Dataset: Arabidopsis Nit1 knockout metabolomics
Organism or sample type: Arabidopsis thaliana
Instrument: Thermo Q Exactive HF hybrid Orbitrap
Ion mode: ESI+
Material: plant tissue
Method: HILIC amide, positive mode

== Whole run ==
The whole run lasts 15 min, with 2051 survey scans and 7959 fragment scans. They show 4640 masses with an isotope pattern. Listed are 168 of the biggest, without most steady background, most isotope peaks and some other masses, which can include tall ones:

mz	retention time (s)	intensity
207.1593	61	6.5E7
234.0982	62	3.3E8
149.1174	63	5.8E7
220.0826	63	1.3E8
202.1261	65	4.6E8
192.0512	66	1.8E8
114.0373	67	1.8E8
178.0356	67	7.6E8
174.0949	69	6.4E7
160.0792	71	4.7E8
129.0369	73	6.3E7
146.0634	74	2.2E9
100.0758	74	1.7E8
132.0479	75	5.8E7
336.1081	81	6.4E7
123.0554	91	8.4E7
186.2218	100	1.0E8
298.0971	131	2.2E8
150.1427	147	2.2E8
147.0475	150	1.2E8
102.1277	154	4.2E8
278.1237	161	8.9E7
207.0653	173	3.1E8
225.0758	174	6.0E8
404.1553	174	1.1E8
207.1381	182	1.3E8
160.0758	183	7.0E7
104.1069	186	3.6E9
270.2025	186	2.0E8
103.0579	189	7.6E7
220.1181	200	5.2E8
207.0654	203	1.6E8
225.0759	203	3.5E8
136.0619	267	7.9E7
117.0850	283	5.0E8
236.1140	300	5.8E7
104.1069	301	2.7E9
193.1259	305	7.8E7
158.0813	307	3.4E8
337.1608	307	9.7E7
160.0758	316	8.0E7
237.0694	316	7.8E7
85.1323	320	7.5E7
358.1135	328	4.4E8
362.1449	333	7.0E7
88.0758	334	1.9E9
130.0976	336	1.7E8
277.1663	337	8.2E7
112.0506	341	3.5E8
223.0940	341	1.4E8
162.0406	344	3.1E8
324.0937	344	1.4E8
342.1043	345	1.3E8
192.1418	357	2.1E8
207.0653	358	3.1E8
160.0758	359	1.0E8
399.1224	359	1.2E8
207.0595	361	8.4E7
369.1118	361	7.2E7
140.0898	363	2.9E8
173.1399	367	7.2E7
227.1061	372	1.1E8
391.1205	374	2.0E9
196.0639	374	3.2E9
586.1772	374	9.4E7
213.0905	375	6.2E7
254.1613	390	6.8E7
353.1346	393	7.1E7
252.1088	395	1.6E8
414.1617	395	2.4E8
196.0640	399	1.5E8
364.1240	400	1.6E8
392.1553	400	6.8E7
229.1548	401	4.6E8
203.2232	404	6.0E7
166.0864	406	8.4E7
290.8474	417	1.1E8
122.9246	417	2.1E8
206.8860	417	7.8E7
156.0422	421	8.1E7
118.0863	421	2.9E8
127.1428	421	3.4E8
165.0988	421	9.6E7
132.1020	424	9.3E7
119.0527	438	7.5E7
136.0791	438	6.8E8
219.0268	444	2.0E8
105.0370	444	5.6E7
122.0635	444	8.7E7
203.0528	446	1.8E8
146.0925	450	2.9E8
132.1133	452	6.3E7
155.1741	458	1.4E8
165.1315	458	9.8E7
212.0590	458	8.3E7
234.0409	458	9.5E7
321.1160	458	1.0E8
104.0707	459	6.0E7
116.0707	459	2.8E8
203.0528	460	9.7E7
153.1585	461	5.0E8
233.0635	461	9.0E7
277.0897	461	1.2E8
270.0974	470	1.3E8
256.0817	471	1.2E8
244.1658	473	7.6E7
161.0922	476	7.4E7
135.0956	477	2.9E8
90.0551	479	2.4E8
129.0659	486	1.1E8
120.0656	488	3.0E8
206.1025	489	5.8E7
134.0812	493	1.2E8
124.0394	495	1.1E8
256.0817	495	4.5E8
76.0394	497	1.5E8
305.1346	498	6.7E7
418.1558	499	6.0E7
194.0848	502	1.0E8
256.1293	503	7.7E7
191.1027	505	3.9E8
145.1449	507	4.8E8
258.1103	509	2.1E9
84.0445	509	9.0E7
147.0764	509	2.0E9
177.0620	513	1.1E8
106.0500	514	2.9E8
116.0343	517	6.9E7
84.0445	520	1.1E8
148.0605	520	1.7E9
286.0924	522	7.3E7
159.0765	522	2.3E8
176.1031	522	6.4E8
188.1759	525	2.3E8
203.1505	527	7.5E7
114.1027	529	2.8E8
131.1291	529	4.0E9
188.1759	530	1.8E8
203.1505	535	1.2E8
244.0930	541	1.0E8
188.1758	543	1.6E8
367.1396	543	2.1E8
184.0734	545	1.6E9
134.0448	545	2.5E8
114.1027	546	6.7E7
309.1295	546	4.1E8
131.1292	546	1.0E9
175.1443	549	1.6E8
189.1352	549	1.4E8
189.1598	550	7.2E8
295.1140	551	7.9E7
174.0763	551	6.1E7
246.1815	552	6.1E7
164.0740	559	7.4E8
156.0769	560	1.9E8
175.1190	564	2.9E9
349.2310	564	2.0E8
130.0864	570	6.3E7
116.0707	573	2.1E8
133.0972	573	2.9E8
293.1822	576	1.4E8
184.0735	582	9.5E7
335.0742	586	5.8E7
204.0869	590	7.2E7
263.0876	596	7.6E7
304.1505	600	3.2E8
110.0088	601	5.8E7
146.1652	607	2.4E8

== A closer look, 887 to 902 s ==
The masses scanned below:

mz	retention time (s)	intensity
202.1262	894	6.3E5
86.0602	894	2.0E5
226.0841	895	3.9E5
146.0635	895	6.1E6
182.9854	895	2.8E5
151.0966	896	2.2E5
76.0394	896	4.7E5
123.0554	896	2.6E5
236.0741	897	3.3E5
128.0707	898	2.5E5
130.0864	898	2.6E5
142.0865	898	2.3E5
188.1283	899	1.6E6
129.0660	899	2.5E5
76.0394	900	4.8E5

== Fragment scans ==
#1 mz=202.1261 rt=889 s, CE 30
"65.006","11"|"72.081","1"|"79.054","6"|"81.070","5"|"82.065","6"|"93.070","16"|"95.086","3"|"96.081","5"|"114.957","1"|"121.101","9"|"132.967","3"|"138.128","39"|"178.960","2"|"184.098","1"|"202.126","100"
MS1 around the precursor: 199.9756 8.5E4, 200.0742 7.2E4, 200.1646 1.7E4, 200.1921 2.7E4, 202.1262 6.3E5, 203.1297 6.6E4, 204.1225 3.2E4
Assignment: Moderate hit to 9-methanesulfinylnonanenitrile, CS(=O)CCCCCCCCC#N; C10H19NOS as [M+H]+. The formula is firmer than the structure.
Peaks:
- 202.126 C10H20NOS+ precursor
- 138.128 C9H16N+ loss of CH4OS
- 121.101 C9H13+
- 96.081 C6H10N+
- 95.086 C7H11+
- 93.070 C7H9+
- 82.065 C5H8N+
- 81.070 C6H9+
- 79.054 C6H7+

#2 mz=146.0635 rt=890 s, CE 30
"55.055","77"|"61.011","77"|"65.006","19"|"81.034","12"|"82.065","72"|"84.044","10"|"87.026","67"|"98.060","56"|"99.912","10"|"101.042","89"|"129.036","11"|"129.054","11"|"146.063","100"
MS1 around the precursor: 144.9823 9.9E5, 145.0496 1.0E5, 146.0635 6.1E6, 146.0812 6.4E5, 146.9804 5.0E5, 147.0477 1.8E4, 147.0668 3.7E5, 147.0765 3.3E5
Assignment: The ion is C6H12NOS+.
Peaks:
- 146.063 C6H12NOS+ precursor
- 101.042 C5H9S+ loss of CH3NO
- 98.060 C5H8NO+ loss of CH4S
- 87.026 C4H7S+ loss of C2H5NO
- 84.044 C4H6NO+ loss of C2H6S
- 82.065 C5H8N+ loss of CH4OS
- 81.034 C5H5O+
- 65.006 CH5OS+ loss of C5H7N
- 61.011 C2H5S+ loss of C4H7NO
- 55.055 C4H7+ loss of C2H5NOS

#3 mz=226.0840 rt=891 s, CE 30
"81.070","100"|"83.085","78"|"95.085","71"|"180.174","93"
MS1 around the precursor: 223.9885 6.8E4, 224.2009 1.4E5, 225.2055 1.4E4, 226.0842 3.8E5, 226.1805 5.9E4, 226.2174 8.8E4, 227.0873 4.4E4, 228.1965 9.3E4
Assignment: Ion C9H17KNO3+, likely [M+K]+ of C9H17NO3; structure open. Class: Fatty Acyls. This ion alone may not settle the call.
Peaks:
- 95.085 C7H11+
- 83.085 C6H11+
- 81.070 C6H9+

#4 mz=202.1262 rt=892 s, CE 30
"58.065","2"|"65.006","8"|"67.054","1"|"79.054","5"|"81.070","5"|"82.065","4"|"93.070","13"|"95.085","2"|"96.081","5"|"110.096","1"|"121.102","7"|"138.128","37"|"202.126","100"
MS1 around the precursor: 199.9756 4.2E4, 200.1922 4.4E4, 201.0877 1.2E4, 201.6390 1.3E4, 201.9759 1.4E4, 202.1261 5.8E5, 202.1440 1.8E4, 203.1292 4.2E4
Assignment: [M+H]+, C10H19NOS, CS(=O)CCCCCCCCC#N, 9-methanesulfinylnonanenitrile [level 2] Regioisomers cannot be ruled out by MS2.
Peaks:
- 202.126 C10H20NOS+ precursor
- 138.128 C9H16N+ (piece *CCCCCCCCC#N)
- 121.102 C9H13+
- 96.081 C6H10N+ (piece *CCCCCC#N)
- 95.085 C7H11+
- 93.070 C7H9+
- 82.065 C5H8N+ (piece *CCCCC#N)
- 81.070 C6H9+
- 79.054 C6H7+

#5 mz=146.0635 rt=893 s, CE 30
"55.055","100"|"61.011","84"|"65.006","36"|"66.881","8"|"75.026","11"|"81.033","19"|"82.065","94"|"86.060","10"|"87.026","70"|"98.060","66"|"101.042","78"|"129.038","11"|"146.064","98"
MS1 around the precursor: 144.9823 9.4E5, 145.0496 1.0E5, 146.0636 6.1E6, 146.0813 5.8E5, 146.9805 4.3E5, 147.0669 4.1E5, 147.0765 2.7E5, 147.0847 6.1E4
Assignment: The ion is C6H12NOS+.
Peaks:
- 146.064 C6H12NOS+ precursor
- 129.038 C6H9OS+ loss of NH3
- 101.042 C5H9S+ loss of CH3NO
- 98.060 C5H8NO+ loss of CH4S
- 87.026 C4H7S+ loss of C2H5NO
- 86.060 C4H8NO+ loss of C2H4S
- 82.065 C5H8N+ loss of CH4OS
- 81.033 C5H5O+
- 75.026 C3H7S+ loss of C3H5NO
- 65.006 CH5OS+ loss of C5H7N
- 61.011 C2H5S+ loss of C4H7NO
- 55.055 C4H7+ loss of C2H5NOS

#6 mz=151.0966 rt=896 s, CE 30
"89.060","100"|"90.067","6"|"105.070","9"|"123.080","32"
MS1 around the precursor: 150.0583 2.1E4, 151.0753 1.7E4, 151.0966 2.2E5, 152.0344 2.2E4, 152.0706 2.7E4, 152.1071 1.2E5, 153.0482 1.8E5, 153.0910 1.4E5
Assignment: [M+H]+ of C6H14O4; a weak lead is Triethylene glycol, OCCOCCOCCO or something close to it.
Possible structures for C6H14O4 [M+H]+ (probability):
- Triethylene glycol, OCCOCCOCCO, p=0.48
- other, p=0.52
Peaks:
- 89.060 C4H9O2+ loss of C2H6O2

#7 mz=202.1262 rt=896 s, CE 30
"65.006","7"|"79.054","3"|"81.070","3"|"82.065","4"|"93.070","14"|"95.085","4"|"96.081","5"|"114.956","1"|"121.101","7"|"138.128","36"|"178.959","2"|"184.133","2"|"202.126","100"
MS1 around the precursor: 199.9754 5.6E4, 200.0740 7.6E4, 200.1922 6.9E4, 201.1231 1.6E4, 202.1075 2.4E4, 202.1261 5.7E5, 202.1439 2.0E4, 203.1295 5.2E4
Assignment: Neutral formula C10H19NOS ([M+H]+); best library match 9-methanesulfinylnonanenitrile, SMILES CS(=O)CCCCCCCCC#N.
Peaks:
- 202.126 C10H20NOS+ precursor
- 138.128 C9H16N+ (piece *CCCCCCCCC#N)
- 121.101 C9H13+
- 96.081 C6H10N+ (piece *CCCCCC#N)
- 95.085 C7H11+
- 93.070 C7H9+
- 82.065 C5H8N+ (piece *CCCCC#N)
- 81.070 C6H9+
- 79.054 C6H7+

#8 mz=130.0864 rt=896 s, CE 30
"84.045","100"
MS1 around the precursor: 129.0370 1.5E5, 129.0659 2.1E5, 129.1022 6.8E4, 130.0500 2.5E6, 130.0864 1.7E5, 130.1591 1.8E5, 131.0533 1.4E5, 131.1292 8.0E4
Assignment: [M+H]+ of C6H11NO2; best candidate, uncertain: Pipecolic acid, O=C(O)C1CCCCN1. The spectrum may be mixed.
Possible structures for C6H11NO2 [M+H]+ (probability):
- Pipecolic acid, O=C(O)C1CCCCN1, p=0.65
- other, p=0.35
Peaks:
- 84.045 C4H6NO+ loss of C2H6O

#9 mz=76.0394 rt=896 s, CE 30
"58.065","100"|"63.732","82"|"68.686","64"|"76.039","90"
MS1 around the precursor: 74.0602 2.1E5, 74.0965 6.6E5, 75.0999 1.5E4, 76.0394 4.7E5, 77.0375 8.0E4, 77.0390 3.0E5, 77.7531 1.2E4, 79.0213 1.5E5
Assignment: Ion formula probably C2H6NO2+. This scan alone may not settle the call. Much of the strong signal is not assigned to this ion.

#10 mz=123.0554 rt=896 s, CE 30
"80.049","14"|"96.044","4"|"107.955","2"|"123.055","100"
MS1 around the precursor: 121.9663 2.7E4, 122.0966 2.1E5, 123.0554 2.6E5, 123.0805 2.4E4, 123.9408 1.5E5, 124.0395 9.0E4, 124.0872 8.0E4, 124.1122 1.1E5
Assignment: [M+H]+ of C6H6N2O; best candidate, uncertain: Nicotinamide, NC(=O)c1cccnc1.
Possible structures for C6H6N2O [M+H]+ (probability):
- Nicotinamide, NC(=O)c1cccnc1, p=0.60
- Isonicotinamide, NC(=O)c1ccncc1, p=0.17
- other, p=0.23
Peaks:
- 123.055 C6H7N2O+ precursor
- 96.044 C5H6NO+ loss of HCN
- 80.049 C5H6N+ loss of HNCO

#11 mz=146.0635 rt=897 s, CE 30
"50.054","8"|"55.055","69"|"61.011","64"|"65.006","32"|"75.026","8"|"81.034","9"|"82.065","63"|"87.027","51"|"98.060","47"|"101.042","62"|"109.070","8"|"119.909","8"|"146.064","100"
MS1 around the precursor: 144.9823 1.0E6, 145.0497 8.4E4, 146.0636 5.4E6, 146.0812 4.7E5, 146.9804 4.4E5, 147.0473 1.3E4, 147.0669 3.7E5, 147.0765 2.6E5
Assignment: The ion is C6H12NOS+.
Peaks:
- 146.064 C6H12NOS+ precursor
- 101.042 C5H9S+ loss of CH3NO
- 98.060 C5H8NO+ loss of CH4S
- 87.027 C4H7S+ loss of C2H5NO
- 82.065 C5H8N+ loss of CH4OS
- 81.034 C5H5O+
- 75.026 C3H7S+ loss of C3H5NO
- 65.006 CH5OS+ loss of C5H7N
- 61.011 C2H5S+ loss of C4H7NO
- 55.055 C4H7+ loss of C2H5NOS

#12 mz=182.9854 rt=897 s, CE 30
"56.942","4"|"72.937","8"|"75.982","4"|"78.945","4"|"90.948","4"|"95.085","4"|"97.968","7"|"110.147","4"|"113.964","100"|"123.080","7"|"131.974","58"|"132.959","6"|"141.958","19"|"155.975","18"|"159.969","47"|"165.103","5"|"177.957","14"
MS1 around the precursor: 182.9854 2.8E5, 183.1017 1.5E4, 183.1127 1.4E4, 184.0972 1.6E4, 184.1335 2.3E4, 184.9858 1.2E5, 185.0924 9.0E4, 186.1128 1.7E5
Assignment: Reads as inorganic or metal-containing ion.

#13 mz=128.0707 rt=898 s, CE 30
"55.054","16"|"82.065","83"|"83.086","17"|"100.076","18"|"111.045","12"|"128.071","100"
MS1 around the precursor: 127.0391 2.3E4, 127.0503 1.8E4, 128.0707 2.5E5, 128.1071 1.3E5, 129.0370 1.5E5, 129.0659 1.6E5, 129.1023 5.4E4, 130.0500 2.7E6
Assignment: Ion C6H10NO2+, likely [M+H]+ of C6H9NO2; structure open. Class: Carboxylic acids and derivatives.
Possible structures for C6H9NO2 [M+H]+ (probability):
- 4-Methylene-proline, C=C1CNC(C(=O)O)C1, p=0.08
- 2,3,4,5-tetrahydropyridine-2-carboxylic acid, O=C(O)C1CCCC=N1, p=0.05
- other, p=0.87
Peaks:
- 128.071 C6H10NO2+ precursor
- 111.045 C6H7O2+ loss of NH3
- 100.076 C5H10NO+ loss of CO
- 82.065 C5H8N+ loss of CH2O2
- 55.054 C4H7+ loss of C2H3NO2

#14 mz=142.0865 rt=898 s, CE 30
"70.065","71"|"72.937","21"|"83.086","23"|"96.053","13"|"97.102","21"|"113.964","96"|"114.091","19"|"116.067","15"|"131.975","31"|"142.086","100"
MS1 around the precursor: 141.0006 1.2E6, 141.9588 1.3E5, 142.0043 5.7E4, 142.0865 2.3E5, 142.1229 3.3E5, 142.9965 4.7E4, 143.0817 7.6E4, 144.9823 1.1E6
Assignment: Ion formula probably C7H12NO2+. The spectrum may be mixed.

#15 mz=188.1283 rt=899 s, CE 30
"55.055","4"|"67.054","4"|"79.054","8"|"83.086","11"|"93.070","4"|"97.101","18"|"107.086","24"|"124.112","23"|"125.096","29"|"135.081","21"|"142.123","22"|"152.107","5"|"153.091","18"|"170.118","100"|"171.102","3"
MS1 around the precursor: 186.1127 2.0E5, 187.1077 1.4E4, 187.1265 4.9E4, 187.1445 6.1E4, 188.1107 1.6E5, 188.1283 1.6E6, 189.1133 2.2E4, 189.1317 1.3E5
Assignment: Ion C9H18NO3+, likely [M+H]+ of C9H17NO3; structure open. Class: Fatty Acyls.
Possible structures for C9H17NO3 [M+H]+ (probability):
- 9-amino-9-oxononanoic acid, NC(=O)CCCCCCCC(=O)O, p=0.33
- 8-amino-7-oxononanoic acid, CC(N)C(=O)CCCCCC(=O)O, p=0.07
- 8-amino-2-methyl-8-oxooctanoic acid, CC(CCCCCC(N)=O)C(=O)O, p=0.05
- other, p=0.55
Peaks:
- 170.118 C9H16NO2+ loss of H2O
- 153.091 C9H13O2+ loss of H2O + NH3
- 152.107 C9H14NO+ loss of 2 H2O
- 142.123 C8H16NO+ loss of CH2O2
- 135.081 C9H11O+ loss of 2 H2O + NH3
- 125.096 C8H13O+ loss of CH5NO2
- 124.112 C8H14N+ loss of CH2O2 + H2O
- 107.086 C8H11+
- 97.101 C7H13+ loss of C2H5NO3
- 93.070 C7H9+
- 83.086 C6H11+
- 79.054 C6H7+
- 67.054 C5H7+
- 55.055 C4H7+

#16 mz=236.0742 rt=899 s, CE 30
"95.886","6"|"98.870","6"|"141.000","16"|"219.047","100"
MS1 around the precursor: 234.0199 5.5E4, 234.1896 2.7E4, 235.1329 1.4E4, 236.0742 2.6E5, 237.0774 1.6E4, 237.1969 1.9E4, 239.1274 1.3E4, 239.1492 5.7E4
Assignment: The ion is C12H14NO2S+.
Peaks:
- 219.047 C12H11O2S+ loss of NH3
- 141.000 C6H5O2S+ loss of C6H9N

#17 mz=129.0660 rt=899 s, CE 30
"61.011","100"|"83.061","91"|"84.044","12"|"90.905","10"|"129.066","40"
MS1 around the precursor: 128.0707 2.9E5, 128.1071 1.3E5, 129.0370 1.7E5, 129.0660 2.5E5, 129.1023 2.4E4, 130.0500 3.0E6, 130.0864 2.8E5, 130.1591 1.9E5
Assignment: Ion C5H9N2O2+, likely [M+H]+ of C5H8N2O2; structure open. Class: Carboxylic acids and derivatives.
Possible structures for C5H8N2O2 [M+H]+ (probability):
- 2-Amino-4-cyanobutanoic acid, N#CCCC(N)C(=O)O, p=0.14
- 5-amino-3,4-dihydro-2H-pyrrole-2-carboxylic acid, NC1=NC(C(=O)O)CC1, p=0.10
- N=C1CNC(C(=O)O)C1 (in silico), p=0.07
- other, p=0.69
Peaks:
- 129.066 C5H9N2O2+ precursor
- 84.044 C4H6NO+ loss of CH3NO
- 83.061 C4H7N2+ loss of CH2O2

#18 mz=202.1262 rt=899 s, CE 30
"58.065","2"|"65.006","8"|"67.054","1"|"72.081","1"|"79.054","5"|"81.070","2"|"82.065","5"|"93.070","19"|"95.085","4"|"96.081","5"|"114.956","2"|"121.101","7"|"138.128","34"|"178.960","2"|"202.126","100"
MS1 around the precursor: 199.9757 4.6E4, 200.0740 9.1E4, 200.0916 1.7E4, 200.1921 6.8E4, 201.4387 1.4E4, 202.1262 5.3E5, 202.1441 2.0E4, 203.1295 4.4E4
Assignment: 9-methanesulfinylnonanenitrile, C10H19NOS, [M+H]+, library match (level 2). SMILES C(CCCC#N)CCCCS(C)=O Stereochemistry is not determined.
Peaks:
- 202.126 C10H20NOS+ precursor
- 138.128 C9H16N+ (piece *CCCCCCCCC#N)
- 121.101 C9H13+
- 96.081 C6H10N+ (piece *CCCCCC#N)
- 95.085 C7H11+
- 93.070 C7H9+
- 82.065 C5H8N+ (piece *CCCCC#N)
- 81.070 C6H9+
- 79.054 C6H7+

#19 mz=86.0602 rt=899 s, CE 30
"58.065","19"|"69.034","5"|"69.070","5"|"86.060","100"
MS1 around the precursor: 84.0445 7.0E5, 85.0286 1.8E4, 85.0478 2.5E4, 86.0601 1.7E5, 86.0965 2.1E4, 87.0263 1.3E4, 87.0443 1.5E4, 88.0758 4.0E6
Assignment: Ion C4H8NO+, likely [M+H]+ of C4H7NO; structure open.
Peaks:
- 86.060 C4H8NO+ precursor
- 69.034 C4H5O+ loss of NH3
- 58.065 C3H8N+ loss of CO

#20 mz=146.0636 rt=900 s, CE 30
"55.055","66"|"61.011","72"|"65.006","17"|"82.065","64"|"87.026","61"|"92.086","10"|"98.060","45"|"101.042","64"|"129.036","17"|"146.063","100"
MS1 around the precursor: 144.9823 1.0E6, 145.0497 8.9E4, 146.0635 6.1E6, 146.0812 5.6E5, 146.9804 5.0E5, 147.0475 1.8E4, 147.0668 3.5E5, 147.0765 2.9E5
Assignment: The ion is C6H12NOS+.
Peaks:
- 146.063 C6H12NOS+ precursor
- 129.036 C6H9OS+ loss of NH3
- 101.042 C5H9S+ loss of CH3NO
- 98.060 C5H8NO+ loss of CH4S
- 87.026 C4H7S+ loss of C2H5NO
- 82.065 C5H8N+ loss of CH4OS
- 65.006 CH5OS+ loss of C5H7N
- 61.011 C2H5S+ loss of C4H7NO
- 55.055 C4H7+ loss of C2H5NOS

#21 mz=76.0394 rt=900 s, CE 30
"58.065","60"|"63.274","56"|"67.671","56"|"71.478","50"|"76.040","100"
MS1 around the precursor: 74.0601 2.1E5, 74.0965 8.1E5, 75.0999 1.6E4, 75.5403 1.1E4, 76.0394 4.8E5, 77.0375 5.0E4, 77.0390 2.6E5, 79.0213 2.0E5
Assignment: The ion is C2H6NO2+. This scan alone may not settle the call. Much of the strong signal is not assigned to this ion.

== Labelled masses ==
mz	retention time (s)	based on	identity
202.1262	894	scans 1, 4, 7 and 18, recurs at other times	putatively 9-methanesulfinylnonanenitrile, C10H19NOS [M+H]+ (perhaps background, or a peak's tail)
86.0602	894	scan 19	probably C4H7NO [M+H]+
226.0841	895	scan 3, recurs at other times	probably C9H17NO3 [M+K]+ (perhaps background, or a peak's tail)
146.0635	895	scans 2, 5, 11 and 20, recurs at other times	C6H12NOS+ (perhaps background, or a peak's tail)
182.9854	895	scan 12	probably an inorganic or metal-containing ion
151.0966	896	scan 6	tentatively Triethylene glycol or an isomer, C6H14O4 [M+H]+, usually a lab contaminant
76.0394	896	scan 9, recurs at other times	tentatively C2H6NO2+ (the spectrum may be mixed) (perhaps background, or a peak's tail)
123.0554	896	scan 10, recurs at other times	tentatively Nicotinamide, C6H6N2O [M+H]+ (perhaps background, or a peak's tail)
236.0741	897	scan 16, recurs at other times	C12H14NO2S+ (perhaps background, or a peak's tail)
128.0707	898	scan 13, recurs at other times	probably C6H9NO2 [M+H]+ (perhaps background, or a peak's tail)
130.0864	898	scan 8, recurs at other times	tentatively Pipecolic acid, C6H11NO2 [M+H]+ (the spectrum may be mixed) (perhaps background, or a peak's tail)
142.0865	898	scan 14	tentatively C7H12NO2+ (the spectrum may be mixed)
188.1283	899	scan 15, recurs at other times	probably C9H17NO3 [M+H]+ (perhaps background, or a peak's tail)
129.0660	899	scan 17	probably C5H8N2O2 [M+H]+
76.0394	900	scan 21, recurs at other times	probably C2H6NO2+ (the spectrum may be mixed) (perhaps background, or a peak's tail)